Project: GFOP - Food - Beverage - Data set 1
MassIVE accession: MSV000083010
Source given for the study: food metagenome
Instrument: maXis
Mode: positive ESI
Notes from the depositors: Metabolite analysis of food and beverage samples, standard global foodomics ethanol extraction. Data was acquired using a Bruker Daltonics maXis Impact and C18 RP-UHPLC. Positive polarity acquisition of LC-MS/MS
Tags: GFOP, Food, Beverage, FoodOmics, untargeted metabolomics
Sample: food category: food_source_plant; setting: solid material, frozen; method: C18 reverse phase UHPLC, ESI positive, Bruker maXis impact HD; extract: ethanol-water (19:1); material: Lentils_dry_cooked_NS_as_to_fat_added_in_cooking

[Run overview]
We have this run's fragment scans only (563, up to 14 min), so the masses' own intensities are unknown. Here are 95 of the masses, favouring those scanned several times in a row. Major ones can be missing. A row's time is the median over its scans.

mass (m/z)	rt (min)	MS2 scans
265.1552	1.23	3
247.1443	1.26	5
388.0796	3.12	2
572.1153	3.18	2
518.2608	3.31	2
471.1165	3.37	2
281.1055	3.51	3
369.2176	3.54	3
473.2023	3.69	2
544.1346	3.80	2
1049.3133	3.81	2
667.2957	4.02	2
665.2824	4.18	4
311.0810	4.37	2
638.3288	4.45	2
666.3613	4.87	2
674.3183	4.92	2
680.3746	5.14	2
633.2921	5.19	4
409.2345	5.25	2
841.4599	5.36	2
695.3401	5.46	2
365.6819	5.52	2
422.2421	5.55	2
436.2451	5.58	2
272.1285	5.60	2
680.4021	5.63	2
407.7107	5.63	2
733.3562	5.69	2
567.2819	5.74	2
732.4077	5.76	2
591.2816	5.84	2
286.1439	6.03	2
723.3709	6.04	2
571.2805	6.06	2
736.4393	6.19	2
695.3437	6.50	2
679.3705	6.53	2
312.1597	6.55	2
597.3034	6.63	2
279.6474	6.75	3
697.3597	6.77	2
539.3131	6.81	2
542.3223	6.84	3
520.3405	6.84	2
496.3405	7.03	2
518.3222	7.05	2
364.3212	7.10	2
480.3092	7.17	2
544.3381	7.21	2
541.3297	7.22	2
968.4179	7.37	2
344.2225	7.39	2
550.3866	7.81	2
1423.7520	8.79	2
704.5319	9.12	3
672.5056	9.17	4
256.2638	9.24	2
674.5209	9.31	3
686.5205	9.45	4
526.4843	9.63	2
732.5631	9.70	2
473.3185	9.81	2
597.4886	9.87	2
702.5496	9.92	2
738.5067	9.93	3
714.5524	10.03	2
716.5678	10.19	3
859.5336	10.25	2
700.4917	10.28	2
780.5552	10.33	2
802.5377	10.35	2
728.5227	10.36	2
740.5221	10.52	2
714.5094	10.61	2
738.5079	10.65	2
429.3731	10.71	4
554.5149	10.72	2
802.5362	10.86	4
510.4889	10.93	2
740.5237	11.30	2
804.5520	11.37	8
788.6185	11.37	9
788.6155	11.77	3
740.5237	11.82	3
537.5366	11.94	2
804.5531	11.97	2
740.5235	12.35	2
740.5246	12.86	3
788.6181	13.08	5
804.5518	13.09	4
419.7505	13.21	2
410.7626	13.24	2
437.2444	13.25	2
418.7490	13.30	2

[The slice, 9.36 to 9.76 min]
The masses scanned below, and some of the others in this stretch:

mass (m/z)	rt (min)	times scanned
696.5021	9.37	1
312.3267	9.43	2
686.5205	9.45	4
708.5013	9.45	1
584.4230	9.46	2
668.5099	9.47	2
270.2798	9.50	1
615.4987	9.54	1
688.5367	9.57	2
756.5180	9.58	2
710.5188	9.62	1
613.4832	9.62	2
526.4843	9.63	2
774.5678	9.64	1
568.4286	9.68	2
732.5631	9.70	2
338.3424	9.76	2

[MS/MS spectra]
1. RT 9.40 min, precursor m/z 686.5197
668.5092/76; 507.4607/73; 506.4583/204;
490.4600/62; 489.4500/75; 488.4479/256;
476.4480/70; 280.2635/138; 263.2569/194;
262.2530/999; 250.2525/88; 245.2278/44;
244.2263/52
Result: A weak lead: HexCer 32:2;O3, C38H71NO9, [M+H]+. Confidence 0.62.
Annotated peaks: 250.2525: C17H32N+; 262.2530: C18H32N+; 280.2635: C18H34NO+; 476.4480: C31H58NO2+; 488.4479: C32H58NO2+ loss of C6H14O7; 506.4583: C32H60NO3+ loss of C6H12O6; 668.5092: C38H70NO8+ loss of H2O

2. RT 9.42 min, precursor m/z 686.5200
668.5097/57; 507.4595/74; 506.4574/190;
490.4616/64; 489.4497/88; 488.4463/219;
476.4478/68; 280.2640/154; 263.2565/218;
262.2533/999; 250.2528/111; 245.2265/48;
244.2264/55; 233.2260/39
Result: A weak lead: HexCer 32:2;O3, C38H71NO9, [M+H]+. Confidence 0.62.
Annotated peaks: 245.2265: C18H29+; 250.2528: C17H32N+; 262.2533: C18H32N+; 280.2640: C18H34NO+; 476.4478: C31H58NO2+; 488.4463: C32H58NO2+ loss of C6H14O7; 490.4616: C32H60NO2+ loss of C6H12O7; 506.4574: C32H60NO3+ loss of C6H12O6; 668.5097: C38H70NO8+ loss of H2O

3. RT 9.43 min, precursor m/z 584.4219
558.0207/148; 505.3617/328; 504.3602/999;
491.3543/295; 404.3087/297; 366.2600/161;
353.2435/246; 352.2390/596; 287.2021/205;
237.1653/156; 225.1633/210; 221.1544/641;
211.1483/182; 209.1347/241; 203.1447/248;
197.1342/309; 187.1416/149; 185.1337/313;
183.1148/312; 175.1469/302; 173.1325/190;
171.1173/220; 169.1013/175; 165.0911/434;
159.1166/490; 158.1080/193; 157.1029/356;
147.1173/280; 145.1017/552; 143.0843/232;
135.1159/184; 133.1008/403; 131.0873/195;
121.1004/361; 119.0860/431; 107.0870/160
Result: By mass alone: 173.1325 C13H17+, 171.1173 C13H15+, 169.1013 C13H13+, 159.1166 C12H15+, 147.1173 C11H15+, 145.1017 C11H13+, 133.1008 C10H13+, 119.0860 C9H11+.

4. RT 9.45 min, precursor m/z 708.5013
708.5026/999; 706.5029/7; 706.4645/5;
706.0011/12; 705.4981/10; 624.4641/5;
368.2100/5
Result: Elutes with scan 1, and together they fit one molecule, C38H71NO9, as [M+H]+ there and [M+Na]+ here. So this ion is probably C38H71NNaO9+.

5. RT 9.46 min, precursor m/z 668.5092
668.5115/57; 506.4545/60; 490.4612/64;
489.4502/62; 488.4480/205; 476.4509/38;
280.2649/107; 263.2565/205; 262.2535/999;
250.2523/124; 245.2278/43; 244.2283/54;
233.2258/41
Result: Elutes with scan 1, and together they fit one molecule, C38H71NO9, as [M+H]+ there and [M+H-H2O]+ here. Going by this scan only: A weak lead: HexCer 32:3;O2, C38H69NO8, [M+H]+. Confidence 0.62.
Annotated peaks: 233.2258: C17H29+; 244.2283: C14H30NO2+; 262.2535: C18H32N+; 280.2649: C18H34NO+; 488.4480: C32H58NO2+ loss of C6H12O6; 490.4612: C32H60NO2+ loss of C6H10O6; 668.5115: C38H70NO8+ (precursor)

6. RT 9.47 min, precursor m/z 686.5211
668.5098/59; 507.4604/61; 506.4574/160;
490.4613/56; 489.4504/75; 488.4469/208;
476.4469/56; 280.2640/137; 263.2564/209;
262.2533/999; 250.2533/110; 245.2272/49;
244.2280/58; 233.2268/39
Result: A weak lead: HexCer 32:2;O3, C38H71NO9, [M+H]+. Confidence 0.62.
Annotated peaks: 244.2280: C14H30NO2+; 245.2272: C18H29+; 250.2533: C17H32N+; 262.2533: C18H32N+; 280.2640: C18H34NO+; 476.4469: C31H58NO2+; 488.4469: C32H58NO2+ loss of C6H14O7; 490.4613: C32H60NO2+ loss of C6H12O7; 506.4574: C32H60NO3+ loss of C6H12O6; 668.5098: C38H70NO8+ loss of H2O

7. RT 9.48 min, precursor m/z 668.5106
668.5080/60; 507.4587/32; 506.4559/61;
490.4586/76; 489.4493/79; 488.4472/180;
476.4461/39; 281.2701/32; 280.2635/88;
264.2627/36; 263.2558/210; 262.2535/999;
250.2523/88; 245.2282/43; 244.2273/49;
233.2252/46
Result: Appears at about the same time as scan 1, and the two masses fit one molecule, C38H71NO9, as [M+H]+ there and [M+H-H2O]+ here. Going by this scan only: A weak lead: HexCer 32:3;O2, C38H69NO8, [M+H]+. Confidence 0.61.
Annotated peaks: 244.2273: C14H30NO2+; 250.2523: C17H32N+; 262.2535: C18H32N+; 280.2635: C18H34NO+; 488.4472: C32H58NO2+ loss of C6H12O6; 506.4559: C32H60NO3+ loss of C6H10O5; 668.5080: C38H70NO8+ (precursor)

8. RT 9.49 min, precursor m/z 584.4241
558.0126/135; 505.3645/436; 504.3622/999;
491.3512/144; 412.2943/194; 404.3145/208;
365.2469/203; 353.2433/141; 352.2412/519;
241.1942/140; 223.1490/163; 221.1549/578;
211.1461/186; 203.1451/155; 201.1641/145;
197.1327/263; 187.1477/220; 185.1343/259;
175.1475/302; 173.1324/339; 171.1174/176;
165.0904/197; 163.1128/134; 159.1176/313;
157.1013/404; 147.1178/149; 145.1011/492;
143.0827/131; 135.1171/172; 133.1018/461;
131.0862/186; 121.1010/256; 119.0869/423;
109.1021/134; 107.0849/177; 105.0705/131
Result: By mass alone: 173.1324 C13H17+, 171.1174 C13H15+, 159.1176 C12H15+, 157.1013 C12H13+, 145.1011 C11H13+, 135.1171 C10H15+, 133.1018 C10H13+, 131.0862 C10H11+, 121.1010 C9H13+, 105.0705 C8H9+.

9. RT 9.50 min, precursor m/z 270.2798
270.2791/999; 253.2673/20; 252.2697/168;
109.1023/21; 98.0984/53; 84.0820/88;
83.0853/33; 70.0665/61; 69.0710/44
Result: The ion is C17H36NO+. A better scan would help confirm this.

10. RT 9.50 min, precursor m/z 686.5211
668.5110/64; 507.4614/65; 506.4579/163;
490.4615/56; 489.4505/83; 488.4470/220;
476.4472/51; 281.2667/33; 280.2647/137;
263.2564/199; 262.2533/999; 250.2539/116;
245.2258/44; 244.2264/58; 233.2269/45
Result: A weak lead: HexCer 32:2;O3, C38H71NO9, [M+H]+. Confidence 0.62.
Annotated peaks: 233.2269: C17H29+; 250.2539: C17H32N+; 262.2533: C18H32N+; 280.2647: C18H34NO+; 476.4472: C31H58NO2+; 488.4470: C32H58NO2+ loss of C6H14O7; 490.4615: C32H60NO2+ loss of C6H12O7; 506.4579: C32H60NO3+ loss of C6H12O6; 668.5110: C38H70NO8+ loss of H2O

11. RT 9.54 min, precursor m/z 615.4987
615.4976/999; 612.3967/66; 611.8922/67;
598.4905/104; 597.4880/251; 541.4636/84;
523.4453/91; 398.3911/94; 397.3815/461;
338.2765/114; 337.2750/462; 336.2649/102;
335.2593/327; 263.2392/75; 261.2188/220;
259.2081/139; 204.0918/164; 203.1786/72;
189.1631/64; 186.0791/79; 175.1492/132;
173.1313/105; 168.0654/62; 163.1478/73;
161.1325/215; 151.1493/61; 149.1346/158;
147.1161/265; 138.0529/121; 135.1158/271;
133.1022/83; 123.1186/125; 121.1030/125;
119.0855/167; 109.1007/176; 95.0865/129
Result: Likely formula C39H66O5 ([M+H]+, ion C39H67O5+).

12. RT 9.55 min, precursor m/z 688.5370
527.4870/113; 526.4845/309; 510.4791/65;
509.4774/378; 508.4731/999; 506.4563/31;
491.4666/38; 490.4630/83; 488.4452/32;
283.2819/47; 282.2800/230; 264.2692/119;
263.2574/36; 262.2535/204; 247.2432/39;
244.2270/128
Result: A weak lead: HexCer 32:1;O3, C38H73NO9, [M+H]+. Confidence 0.54.
Annotated peaks: 244.2270: C14H30NO2+; 262.2535: C18H32N+; 264.2692: C18H34N+; 282.2800: C18H36NO+; 490.4630: C32H60NO2+ loss of C6H14O7; 508.4731: C32H62NO3+ loss of C6H12O6; 526.4845: C32H64NO4+ loss of C6H10O5

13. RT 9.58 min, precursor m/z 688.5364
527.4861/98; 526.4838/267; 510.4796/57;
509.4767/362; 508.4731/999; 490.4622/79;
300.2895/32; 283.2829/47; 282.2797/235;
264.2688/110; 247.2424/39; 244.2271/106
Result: A weak lead: HexCer 32:1;O3, C38H73NO9, [M+H]+. Confidence 0.55.
Annotated peaks: 244.2271: C14H30NO2+; 264.2688: C18H34N+; 282.2797: C18H36NO+; 490.4622: C32H60NO2+ loss of C6H14O7; 508.4731: C32H62NO3+ loss of C6H12O6; 526.4838: C32H64NO4+ loss of C6H10O5

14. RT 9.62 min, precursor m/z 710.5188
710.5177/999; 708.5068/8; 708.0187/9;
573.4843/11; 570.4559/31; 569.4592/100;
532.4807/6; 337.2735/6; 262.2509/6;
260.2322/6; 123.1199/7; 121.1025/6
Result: Elutes with scan 12, and the two masses fit one molecule, C38H73NO9, as [M+H]+ there and [M+Na]+ here. A weak lead: HexCer 32:1;O3, C38H73NO9, [M+Na]+. This ion alone may not settle the call. Confidence 0.51.
Annotated peaks: 262.2509: C16H33NNa+; 337.2735: C21H37O3+; 569.4592: C37H61O4+; 573.4843: C35H66NaO4+ loss of C3H7NO5; 710.5177: C38H73NNaO9+ (precursor)

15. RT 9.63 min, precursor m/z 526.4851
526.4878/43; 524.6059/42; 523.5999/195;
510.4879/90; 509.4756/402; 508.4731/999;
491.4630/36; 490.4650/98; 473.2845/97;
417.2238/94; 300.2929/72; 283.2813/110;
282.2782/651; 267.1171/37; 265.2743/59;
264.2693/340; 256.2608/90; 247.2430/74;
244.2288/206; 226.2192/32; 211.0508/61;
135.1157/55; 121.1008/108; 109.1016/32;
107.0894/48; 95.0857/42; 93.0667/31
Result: The ion is C32H64NO4+.

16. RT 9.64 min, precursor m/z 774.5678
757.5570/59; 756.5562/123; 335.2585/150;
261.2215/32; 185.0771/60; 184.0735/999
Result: Likely formula C42H80NO9P ([M+H]+, ion C42H81NO9P+). Confidence 0.76. Class: Glycerophospholipids.
Annotated peaks: 184.0735: C5H15NO4P+; 335.2585: C21H35O3+; 756.5562: C42H79NO8P+ loss of H2O

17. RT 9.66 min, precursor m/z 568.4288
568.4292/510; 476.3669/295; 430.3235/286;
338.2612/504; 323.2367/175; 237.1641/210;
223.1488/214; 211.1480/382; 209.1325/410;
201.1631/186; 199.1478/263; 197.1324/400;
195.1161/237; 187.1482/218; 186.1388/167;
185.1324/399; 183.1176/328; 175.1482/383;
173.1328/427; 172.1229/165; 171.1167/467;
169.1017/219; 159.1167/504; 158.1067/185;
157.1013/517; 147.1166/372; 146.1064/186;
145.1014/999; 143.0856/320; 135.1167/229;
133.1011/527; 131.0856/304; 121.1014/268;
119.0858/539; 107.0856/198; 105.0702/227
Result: By mass alone: 173.1328 C13H17+, 171.1167 C13H15+, 169.1017 C13H13+, 159.1167 C12H15+, 157.1013 C12H13+, 147.1166 C11H15+, 145.1014 C11H13+, 143.0856 C11H11+, 135.1167 C10H15+, 133.1011 C10H13+, 131.0856 C10H11+, 121.1014 C9H13+, 119.0858 C9H11+, 107.0856 C8H11+, 105.0702 C8H9+. Tentative formulas, best first: C36H59NO2P+ 0.17.

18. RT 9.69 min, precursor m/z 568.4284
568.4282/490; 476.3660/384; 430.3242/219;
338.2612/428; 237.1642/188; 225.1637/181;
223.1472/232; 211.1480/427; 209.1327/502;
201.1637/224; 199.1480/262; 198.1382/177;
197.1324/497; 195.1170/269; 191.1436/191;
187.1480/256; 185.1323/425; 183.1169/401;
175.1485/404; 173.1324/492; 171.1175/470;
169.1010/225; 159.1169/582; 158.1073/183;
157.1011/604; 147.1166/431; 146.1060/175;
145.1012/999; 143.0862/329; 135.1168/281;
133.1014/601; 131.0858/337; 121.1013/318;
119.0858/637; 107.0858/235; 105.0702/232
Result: By mass alone: 173.1324 C13H17+, 171.1175 C13H15+, 169.1010 C13H13+, 159.1169 C12H15+, 157.1011 C12H13+, 147.1166 C11H15+, 145.1012 C11H13+, 143.0862 C11H11+, 135.1168 C10H15+, 133.1014 C10H13+, 131.0858 C10H11+, 121.1013 C9H13+, 119.0858 C9H11+, 107.0858 C8H11+, 105.0702 C8H9+. Tentative formulas, best first: C36H59NO2P+ 0.17.

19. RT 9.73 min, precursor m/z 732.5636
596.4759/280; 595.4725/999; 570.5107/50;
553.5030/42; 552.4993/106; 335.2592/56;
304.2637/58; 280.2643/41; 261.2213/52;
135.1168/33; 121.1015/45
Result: The ion is C40H78NO10+.

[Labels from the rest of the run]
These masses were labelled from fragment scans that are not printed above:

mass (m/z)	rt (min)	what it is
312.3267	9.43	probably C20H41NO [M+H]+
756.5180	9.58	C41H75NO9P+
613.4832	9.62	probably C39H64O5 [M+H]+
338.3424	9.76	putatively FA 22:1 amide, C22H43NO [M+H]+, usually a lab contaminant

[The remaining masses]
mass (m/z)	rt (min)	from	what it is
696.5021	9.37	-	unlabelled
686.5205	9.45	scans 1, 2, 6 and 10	tentatively HexCer 32:2;O3, C38H71NO9 [M+H]+
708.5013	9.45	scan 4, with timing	probably [M+Na]+ of the molecule that gives 686.5205 (tentatively HexCer 32:2;O3)
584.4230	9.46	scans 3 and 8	unlabelled
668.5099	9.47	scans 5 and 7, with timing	tentatively HexCer 32:3;O2, C38H69NO8 [M+H]+, though it may just be [M+H-H2O]+ of the molecule that gives 686.5205 (tentatively HexCer 32:2;O3)
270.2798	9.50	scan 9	probably C17H36NO+
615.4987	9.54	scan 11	probably C39H66O5 [M+H]+
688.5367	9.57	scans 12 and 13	tentatively HexCer 32:1;O3, C38H73NO9 [M+H]+
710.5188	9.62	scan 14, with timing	probably [M+Na]+ of the molecule that gives 688.5367 (tentatively HexCer 32:1;O3)
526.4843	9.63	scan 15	probably C32H64NO4+
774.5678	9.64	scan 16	probably C42H80NO9P [M+H]+
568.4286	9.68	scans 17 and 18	unlabelled
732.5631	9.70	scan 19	probably C40H78NO10+

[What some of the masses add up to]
- At 9.45 min, 2 masses probably come from one molecule, tentatively HexCer 32:2;O3 (C38H71NO9): 686.5205 [M+H]+ and 708.5013 [M+Na]+.
- At 9.57 min, 2 masses probably come from one molecule, tentatively HexCer 32:1;O3 (C38H73NO9): 688.5367 [M+H]+ and 710.5188 [M+Na]+.